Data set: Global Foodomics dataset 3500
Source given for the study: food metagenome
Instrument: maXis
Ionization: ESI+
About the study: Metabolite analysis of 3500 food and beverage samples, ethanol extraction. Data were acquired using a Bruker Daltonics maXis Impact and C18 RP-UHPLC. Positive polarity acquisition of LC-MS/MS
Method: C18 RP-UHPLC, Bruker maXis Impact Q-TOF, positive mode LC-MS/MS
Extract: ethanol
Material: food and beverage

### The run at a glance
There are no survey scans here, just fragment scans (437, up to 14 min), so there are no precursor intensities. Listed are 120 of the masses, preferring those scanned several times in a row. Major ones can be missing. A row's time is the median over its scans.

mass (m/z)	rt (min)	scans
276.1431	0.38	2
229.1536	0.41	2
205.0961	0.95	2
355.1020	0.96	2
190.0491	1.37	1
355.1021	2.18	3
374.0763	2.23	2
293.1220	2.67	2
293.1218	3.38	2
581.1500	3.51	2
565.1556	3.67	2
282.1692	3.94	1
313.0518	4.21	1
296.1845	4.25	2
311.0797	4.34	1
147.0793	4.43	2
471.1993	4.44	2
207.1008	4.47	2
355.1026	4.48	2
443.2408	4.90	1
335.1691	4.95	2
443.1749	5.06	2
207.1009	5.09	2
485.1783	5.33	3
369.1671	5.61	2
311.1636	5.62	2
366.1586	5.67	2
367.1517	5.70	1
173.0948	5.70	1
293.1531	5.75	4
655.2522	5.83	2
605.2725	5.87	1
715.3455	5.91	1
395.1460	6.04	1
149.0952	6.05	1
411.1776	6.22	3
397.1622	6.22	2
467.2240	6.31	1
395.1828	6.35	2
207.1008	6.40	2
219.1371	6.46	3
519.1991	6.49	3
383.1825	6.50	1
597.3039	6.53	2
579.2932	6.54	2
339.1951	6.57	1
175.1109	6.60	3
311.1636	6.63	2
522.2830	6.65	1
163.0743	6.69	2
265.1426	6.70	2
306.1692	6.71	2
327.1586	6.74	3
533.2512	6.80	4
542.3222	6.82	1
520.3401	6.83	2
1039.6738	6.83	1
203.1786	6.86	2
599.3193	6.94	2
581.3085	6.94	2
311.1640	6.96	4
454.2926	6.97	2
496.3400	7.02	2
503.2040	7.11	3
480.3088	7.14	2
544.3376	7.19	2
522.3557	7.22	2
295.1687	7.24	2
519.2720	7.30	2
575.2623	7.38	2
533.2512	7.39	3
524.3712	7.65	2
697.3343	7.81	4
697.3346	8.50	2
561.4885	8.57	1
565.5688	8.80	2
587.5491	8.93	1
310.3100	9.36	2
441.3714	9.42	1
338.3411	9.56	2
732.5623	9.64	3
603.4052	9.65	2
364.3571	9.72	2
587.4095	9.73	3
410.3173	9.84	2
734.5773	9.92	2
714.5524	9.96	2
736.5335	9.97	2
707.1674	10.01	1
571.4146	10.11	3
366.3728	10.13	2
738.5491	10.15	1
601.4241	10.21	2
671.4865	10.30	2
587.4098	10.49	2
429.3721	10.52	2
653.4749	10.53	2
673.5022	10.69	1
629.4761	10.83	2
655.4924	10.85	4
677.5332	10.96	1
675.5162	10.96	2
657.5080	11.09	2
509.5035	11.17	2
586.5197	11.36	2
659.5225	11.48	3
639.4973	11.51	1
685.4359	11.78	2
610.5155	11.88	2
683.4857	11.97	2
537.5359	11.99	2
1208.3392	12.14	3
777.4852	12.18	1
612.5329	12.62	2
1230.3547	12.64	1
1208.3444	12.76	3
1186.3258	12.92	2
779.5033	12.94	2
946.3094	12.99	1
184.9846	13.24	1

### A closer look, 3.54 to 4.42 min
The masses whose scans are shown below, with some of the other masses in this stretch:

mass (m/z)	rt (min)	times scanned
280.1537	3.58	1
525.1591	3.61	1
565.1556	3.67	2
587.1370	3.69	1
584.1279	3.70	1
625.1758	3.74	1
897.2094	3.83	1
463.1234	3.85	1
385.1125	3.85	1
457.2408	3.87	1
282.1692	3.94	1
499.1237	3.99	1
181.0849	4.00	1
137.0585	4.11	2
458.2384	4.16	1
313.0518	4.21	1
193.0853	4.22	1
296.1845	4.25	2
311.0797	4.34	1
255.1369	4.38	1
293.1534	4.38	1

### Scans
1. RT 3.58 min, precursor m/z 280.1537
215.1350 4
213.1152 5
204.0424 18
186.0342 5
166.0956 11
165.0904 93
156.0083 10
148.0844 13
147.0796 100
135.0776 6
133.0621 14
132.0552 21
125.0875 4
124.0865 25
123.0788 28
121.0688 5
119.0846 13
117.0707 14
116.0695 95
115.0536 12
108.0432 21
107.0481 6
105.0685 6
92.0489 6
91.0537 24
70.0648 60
Ion formula C15H22NO4+; adduct and structure open. Estimated probability 0.97.
Assigned peaks:
  165.0904 C10H13O2+
  147.0796 C10H11O+
  133.0621 C9H9O+
  123.0788 C8H11O+
  119.0846 C9H11+
  116.0695 C5H10NO2+
  115.0536 C9H7+
  108.0432 C6H6NO+
  107.0481 C7H7O+
  105.0685 C8H9+
  92.0489 C6H6N+
  91.0537 C7H7+
  70.0648 C4H8N+

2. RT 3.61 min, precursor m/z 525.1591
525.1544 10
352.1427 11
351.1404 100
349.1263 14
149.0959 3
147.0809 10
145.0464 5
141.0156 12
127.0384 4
Tentative formulas, best first: C22H30NaO13+ 0.09. Precursor loses C6H8O6 to 349.1263.

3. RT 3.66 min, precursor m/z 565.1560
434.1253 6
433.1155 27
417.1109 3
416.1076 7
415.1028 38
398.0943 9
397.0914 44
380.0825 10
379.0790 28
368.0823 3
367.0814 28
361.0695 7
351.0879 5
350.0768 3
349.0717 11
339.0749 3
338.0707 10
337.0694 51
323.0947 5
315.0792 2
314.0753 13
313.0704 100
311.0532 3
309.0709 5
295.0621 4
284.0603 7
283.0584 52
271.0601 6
C26H29O14+; most likely C26H28O14 as [M+H]+. No structure assigned. Estimated probability 0.94.
Assigned peaks:
  351.0879 C13H19O11+
  349.0717 C13H17O11+
  337.0694 C19H13O6+
  323.0947 C12H19O10+
  313.0704 C17H13O6+
  283.0584 C16H11O5+
  271.0601 C15H11O5+
Possible structures for C26H28O14 [M+H]+ (probability):
  O=c1cc(-c2ccc(O)cc2)oc2c(C3OC(CO)C(O)C(O)C3OC3OCC(O)C(O)C3O)c(O)cc(O)c12, p=0.34
  Isovitexin 2''-O-arabinoside, O=c1cc(-c2ccc(O)cc2)oc2cc(O)c(C3OC(CO)C(O)C(O)C3OC3OCC(O)C(O)C3O)c(O)c12, p=0.13
  other, p=0.53

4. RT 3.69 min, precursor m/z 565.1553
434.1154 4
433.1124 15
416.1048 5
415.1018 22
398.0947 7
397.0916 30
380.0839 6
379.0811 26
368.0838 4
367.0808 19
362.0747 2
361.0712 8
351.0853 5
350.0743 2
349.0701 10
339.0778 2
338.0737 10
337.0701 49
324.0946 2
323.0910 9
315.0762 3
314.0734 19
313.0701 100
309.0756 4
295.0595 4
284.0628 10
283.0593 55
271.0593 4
C26H29O14+; most likely C26H28O14 as [M+H]+. No structure assigned. Estimated probability 0.91.
Assigned peaks:
  433.1124 C21H21O10+
  379.0811 C14H19O12+
  361.0712 C14H17O11+
  351.0853 C20H15O6+
  337.0701 C19H13O6+
  323.0910 C19H15O5+
  313.0701 C17H13O6+
  309.0756 C18H13O5+
  295.0595 C17H11O5+
  283.0593 C16H11O5+
Possible structures for C26H28O14 [M+H]+ (probability):
  O=c1cc(-c2ccc(O)cc2)oc2c(C3OC(CO)C(O)C(O)C3OC3OCC(O)C(O)C3O)c(O)cc(O)c12, p=0.33
  Isovitexin 2''-O-arabinoside, O=c1cc(-c2ccc(O)cc2)oc2cc(O)c(C3OC(CO)C(O)C(O)C3OC3OCC(O)C(O)C3O)c(O)c12, p=0.13
  other, p=0.54

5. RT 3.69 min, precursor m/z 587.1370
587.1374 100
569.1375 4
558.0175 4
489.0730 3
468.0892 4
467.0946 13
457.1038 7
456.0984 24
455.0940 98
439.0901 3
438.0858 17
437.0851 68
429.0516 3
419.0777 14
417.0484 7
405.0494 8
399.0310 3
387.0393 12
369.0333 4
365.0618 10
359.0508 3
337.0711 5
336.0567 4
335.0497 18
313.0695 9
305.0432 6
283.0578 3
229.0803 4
Comes out with scan 3, and together they fit one molecule, C26H28O14, as [M+H]+ there and [M+Na]+ here. [M+Na]+ of C26H28O14; a weak lead is O=c1cc(-c2ccc(O)cc2)oc2c(C3OC(CO)C(O)C(O)C3OC3OC(CO)C(O)C3O)c(O)cc(O)c12 or something close to it. This ion alone may not settle the call. Estimated probability 0.52.
Assigned peaks:
  587.1374 precursor
  229.0803 C12H14NaO3+

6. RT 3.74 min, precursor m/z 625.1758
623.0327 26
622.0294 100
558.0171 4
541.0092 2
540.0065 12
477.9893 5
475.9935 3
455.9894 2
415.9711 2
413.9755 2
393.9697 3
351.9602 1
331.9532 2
Ion formula C28H33O16+; adduct and structure open. Some main peaks are unassigned, so the spectrum may be mixed.

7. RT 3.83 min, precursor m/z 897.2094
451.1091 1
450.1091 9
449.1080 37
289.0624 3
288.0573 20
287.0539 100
Ion formula C42H41O22+; adduct and structure open. Estimated probability 0.94. Likely class: Flavonoids.
Assigned peaks:
  287.0539 C15H11O6+

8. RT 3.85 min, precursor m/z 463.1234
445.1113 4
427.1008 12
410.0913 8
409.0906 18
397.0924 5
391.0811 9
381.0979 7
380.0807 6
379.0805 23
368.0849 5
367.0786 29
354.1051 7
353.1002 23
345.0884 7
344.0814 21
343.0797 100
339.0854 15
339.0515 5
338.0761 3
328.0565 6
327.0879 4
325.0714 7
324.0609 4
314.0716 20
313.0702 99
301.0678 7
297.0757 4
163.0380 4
Ion formula C22H23O11+; adduct and structure open. Estimated probability 1.00. Likely class: Flavonoids.
Assigned peaks:
  445.1113 C22H21O10+ (loss of H2O)
  427.1008 C22H19O9+ (loss of 2 H2O)
  409.0906 C22H17O8+ (loss of 3 H2O)
  397.0924 C21H17O8+
  391.0811 C22H15O7+
  381.0979 C21H17O7+
  379.0805 C21H15O7+
  367.0786 C20H15O7+
  353.1002 C20H17O6+
  343.0797 C18H15O7+
  339.0854 C19H15O6+
  313.0702 C17H13O6+
  301.0678 C16H13O6+
  297.0757 C17H13O5+

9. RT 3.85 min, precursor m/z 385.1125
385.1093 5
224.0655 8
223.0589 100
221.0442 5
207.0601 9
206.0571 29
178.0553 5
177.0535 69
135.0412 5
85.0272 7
C17H21O10+; most likely C17H20O10 as [M+H]+. No structure assigned. Estimated probability 0.97.
Assigned peaks:
  385.1093 precursor
  223.0589 C11H11O5+
  221.0442 C11H9O5+
  177.0535 C10H9O3+
  85.0272 C4H5O2+
Possible structures for C17H20O10 [M+H]+ (probability):
  Saikochromoside A, COc1cc(O)c2c(=O)cc(COC3OC(CO)C(O)C(O)C3O)oc2c1, p=0.12
  Cc1c(O)cc2oc(COC3OC(CO)C(O)C(O)C3O)cc(=O)c2c1O (in silico), p=0.10
  other, p=0.78

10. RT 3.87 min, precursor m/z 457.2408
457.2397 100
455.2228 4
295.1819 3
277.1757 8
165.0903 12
Ion formula probably C21H38NaO9+. A better scan would help confirm this. Estimated probability 0.80.
Assigned peaks:
  457.2397 precursor
  277.1757 C15H26NaO3+
  165.0903 C10H13O2+

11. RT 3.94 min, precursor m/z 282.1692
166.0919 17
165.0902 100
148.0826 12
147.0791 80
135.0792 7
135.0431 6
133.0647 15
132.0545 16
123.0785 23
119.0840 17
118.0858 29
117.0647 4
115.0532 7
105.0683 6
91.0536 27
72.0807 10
C15H24NO4+; most likely C15H23NO4 as [M+H]+. No structure assigned. Estimated probability 0.95. Likely class: Carboxylic acids and derivatives.
Assigned peaks:
  165.0902 C10H13O2+
  147.0791 C10H11O+
  135.0792 C9H11O+
  135.0431 C8H7O2+
  133.0647 C9H9O+
  123.0785 C8H11O+
  119.0840 C9H11+
  118.0858 C5H12NO2+
  115.0532 C9H7+
  105.0683 C8H9+
  91.0536 C7H7+
  72.0807 C4H10N+

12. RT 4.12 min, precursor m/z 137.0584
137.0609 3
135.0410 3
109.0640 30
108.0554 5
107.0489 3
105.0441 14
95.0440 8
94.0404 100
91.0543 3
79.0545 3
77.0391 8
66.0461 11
Ion formula C8H9O2+; adduct and structure open. Estimated probability 1.00.
Assigned peaks:
  109.0640 C7H9O+ (loss of CO)
  77.0391 C6H5+ (loss of C2H4O2)

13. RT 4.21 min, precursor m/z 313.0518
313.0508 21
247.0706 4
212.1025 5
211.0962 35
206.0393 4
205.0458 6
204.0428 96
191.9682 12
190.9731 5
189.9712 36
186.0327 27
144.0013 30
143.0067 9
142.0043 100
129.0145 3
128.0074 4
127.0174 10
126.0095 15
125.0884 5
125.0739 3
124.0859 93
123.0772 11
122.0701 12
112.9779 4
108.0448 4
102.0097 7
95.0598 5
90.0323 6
Tentatively Cc1cc(C)nc(NS(=O)(=O)c2ccc(N)c(Cl)c2)n1 (C12H13ClN4O2S, [M+H]+). Estimated probability 0.65.
Assigned peaks:
  313.0508 precursor
  247.0706 C12H12ClN4+ (loss of H2O2S)
  211.0962 C12H11N4+
  189.9712 C6H5ClNO2S+
  186.0327 C6H8N3O2S+
  124.0859 C6H10N3+
  122.0701 C6H8N3+
  108.0448 C6H6NO+
  95.0598 C5H7N2+
  90.0323 C6H4N+
Possible structures for C12H13ClN4O2S [M+H]+ (probability):
  Cc1cc(C)nc(NS(=O)(=O)c2ccc(N)c(Cl)c2)n1, p=0.65
  Cc1cc(C)nc(NS(=O)(=O)c2ccc(N)cc2Cl)n1, p=0.05
  other, p=0.30

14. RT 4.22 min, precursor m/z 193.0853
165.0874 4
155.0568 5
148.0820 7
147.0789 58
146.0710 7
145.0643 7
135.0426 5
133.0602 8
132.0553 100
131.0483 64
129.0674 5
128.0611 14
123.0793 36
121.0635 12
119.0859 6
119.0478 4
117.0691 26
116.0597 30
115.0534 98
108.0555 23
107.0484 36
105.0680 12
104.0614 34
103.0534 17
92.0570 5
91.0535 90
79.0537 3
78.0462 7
Ion formula C11H13O3+; adduct and structure open. Estimated probability 1.00.
Assigned peaks:
  147.0789 C10H11O+ (loss of CH2O2)
  145.0643 C10H9O+ (loss of CH4O2)
  135.0426 C8H7O2+ (loss of C3H6O)
  131.0483 C9H7O+ (loss of C2H6O2)
  123.0793 C8H11O+ (loss of C3H2O2)
  121.0635 C8H9O+ (loss of C3H4O2)
  119.0859 C9H11+ (loss of C2H2O3)
  117.0691 C9H9+ (loss of C2H4O3)
  115.0534 C9H7+ (loss of C2H6O3)
  107.0484 C7H7O+ (loss of C4H6O2)
  105.0680 C8H9+ (loss of C3H4O3)
  103.0534 C8H7+ (loss of C3H6O3)
  91.0535 C7H7+

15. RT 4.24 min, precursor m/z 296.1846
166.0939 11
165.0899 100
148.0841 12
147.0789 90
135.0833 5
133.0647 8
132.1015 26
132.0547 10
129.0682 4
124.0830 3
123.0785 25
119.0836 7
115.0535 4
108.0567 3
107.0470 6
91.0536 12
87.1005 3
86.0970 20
C16H26NO4+; most likely C16H25NO4 as [M+H]+. No structure assigned. Estimated probability 0.79. Likely class: Carboxylic acids and derivatives.
Assigned peaks:
  165.0899 C10H13O2+
  147.0789 C10H11O+
  133.0647 C9H9O+
  132.1015 C6H14NO2+
  123.0785 C8H11O+
  119.0836 C9H11+
  107.0470 C7H7O+
  91.0536 C7H7+
  86.0970 C5H12N+

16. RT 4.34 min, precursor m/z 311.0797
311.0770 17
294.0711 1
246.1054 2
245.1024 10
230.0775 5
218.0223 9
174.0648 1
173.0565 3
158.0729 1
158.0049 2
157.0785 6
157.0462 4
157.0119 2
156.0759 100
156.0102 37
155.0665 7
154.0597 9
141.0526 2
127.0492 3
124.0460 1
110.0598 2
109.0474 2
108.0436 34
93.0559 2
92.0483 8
Likely Sulfadimethoxine, COc1cc(NS(=O)(=O)c2ccc(N)cc2)nc(OC)n1 (C12H14N4O4S, [M+H]+). Estimated probability 0.79. Likely class: Benzene and substituted derivatives.
Assigned peaks:
  311.0770 precursor
  245.1024 C12H13N4O2+ (loss of H2O2S)
  218.0223 C6H8N3O4S+ from *S(=O)(=O)Nc1cc(OC)nc(OC)n1
  156.0759 C6H10N3O2+ from *Nc1cc(OC)nc(OC)n1
  156.0102 C6H6NO2S+ from *S(=O)(=O)c1ccc(N)cc1
  154.0597 C6H8N3O2+ from *Nc1cc(OC)nc(OC)n1
  108.0436 C6H6NO+
  92.0483 C6H6N+ from *c1ccc(N)cc1
Possible structures for C12H14N4O4S [M+H]+ (probability):
  Sulfadimethoxine, COc1cc(NS(=O)(=O)c2ccc(N)cc2)nc(OC)n1, p=0.79
  sulphamoprine, COc1cc(OC)nc(NS(=O)(=O)c2ccc(N)cc2)n1, p=0.09
  Sulfadoxine, COc1ncnc(NS(=O)(=O)c2ccc(N)cc2)c1OC, p=0.05
  other, p=0.07

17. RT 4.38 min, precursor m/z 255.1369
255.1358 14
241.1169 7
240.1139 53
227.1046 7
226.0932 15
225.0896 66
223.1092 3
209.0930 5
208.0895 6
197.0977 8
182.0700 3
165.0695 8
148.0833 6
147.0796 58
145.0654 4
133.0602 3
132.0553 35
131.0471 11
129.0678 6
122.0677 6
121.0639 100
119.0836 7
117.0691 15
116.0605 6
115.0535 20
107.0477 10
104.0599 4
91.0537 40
Ion formula C17H19O2+; adduct and structure open. Estimated probability 1.00.
Assigned peaks:
  255.1358 precursor
  227.1046 C15H15O2+ (loss of C2H4)
  225.0896 C15H13O2+ (loss of C2H6)
  209.0930 C15H13O+ (loss of C2H6O)
  165.0695 C13H9+ (loss of C4H10O2)
  147.0796 C10H11O+
  131.0471 C9H7O+
  129.0678 C10H9+
  121.0639 C8H9O+
  119.0836 C9H11+
  117.0691 C9H9+
  115.0535 C9H7+
  107.0477 C7H7O+
  91.0537 C7H7+

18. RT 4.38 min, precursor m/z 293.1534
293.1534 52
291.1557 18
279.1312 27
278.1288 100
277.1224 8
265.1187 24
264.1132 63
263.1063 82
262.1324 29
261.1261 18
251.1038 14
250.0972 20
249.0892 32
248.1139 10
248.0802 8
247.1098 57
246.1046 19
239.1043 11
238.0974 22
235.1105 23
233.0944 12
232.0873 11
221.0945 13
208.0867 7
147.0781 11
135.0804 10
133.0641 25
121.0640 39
Ion formula probably C20H21O2+. Estimated probability 0.79.
Assigned peaks:
  293.1534 precursor
  277.1224 C19H17O2+ (loss of CH4)
  263.1063 C18H15O2+ (loss of C2H6)
  261.1261 C19H17O+ (loss of CH4O)
  251.1038 C17H15O2+ (loss of C3H6)
  249.0892 C17H13O2+ (loss of C3H8)
  247.1098 C18H15O+ (loss of C2H6O)
  239.1043 C16H15O2+ (loss of C4H6)
  235.1105 C17H15O+ (loss of C3H6O)
  233.0944 C17H13O+ (loss of C3H8O)
  221.0945 C16H13O+ (loss of C4H8O)
  147.0781 C10H11O+
  135.0804 C9H11O+
  133.0641 C9H9O+
  121.0640 C8H9O+

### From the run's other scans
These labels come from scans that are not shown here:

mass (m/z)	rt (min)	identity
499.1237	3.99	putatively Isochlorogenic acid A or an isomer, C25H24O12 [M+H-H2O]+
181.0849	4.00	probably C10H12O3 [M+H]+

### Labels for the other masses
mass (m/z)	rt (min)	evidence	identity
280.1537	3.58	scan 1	C15H22NO4+
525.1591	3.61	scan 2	no label
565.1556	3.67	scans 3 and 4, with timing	probably [M+H]+ of the molecule that gives 587.1370 (C26H28O14)
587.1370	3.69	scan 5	tentatively O=c1cc(-c2ccc(O)cc2)oc2c(C3OC(CO)C(O)C(O)C3OC3OC(CO)C(O)C3O)c(O)cc(O)c12 or an isomer, C26H28O14 [M+Na]+
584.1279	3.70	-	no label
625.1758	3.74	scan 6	probably C28H33O16+ (the spectrum may be mixed)
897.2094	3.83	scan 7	C42H41O22+
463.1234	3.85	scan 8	C22H23O11+
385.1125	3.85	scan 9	probably C17H20O10 [M+H]+
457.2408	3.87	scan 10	tentatively C21H38NaO9+
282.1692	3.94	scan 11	probably C15H23NO4 [M+H]+
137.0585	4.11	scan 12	C8H9O2+
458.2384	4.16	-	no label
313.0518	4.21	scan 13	tentatively Cc1cc(C)nc(NS(=O)(=O)c2ccc(N)c(Cl)c2)n1, C12H13ClN4O2S [M+H]+, often an added standard
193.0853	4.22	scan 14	C11H13O3+
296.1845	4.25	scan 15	probably C16H25NO4 [M+H]+
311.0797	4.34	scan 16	likely Sulfadimethoxine, C12H14N4O4S [M+H]+, often an added standard
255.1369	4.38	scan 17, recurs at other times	C17H19O2+ (perhaps background, or a peak's tail)
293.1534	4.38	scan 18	tentatively C20H21O2+

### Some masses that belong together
- At 3.69 min, 2 masses probably come from one molecule, tentatively O=c1cc(-c2ccc(O)cc2)oc2c(C3OC(CO)C(O)C(O)C3OC3OC(CO)C(O)C3O)c(O)cc(O)c12 or an isomer (C26H28O14): 587.1370 [M+Na]+ and 565.1556 [M+H]+.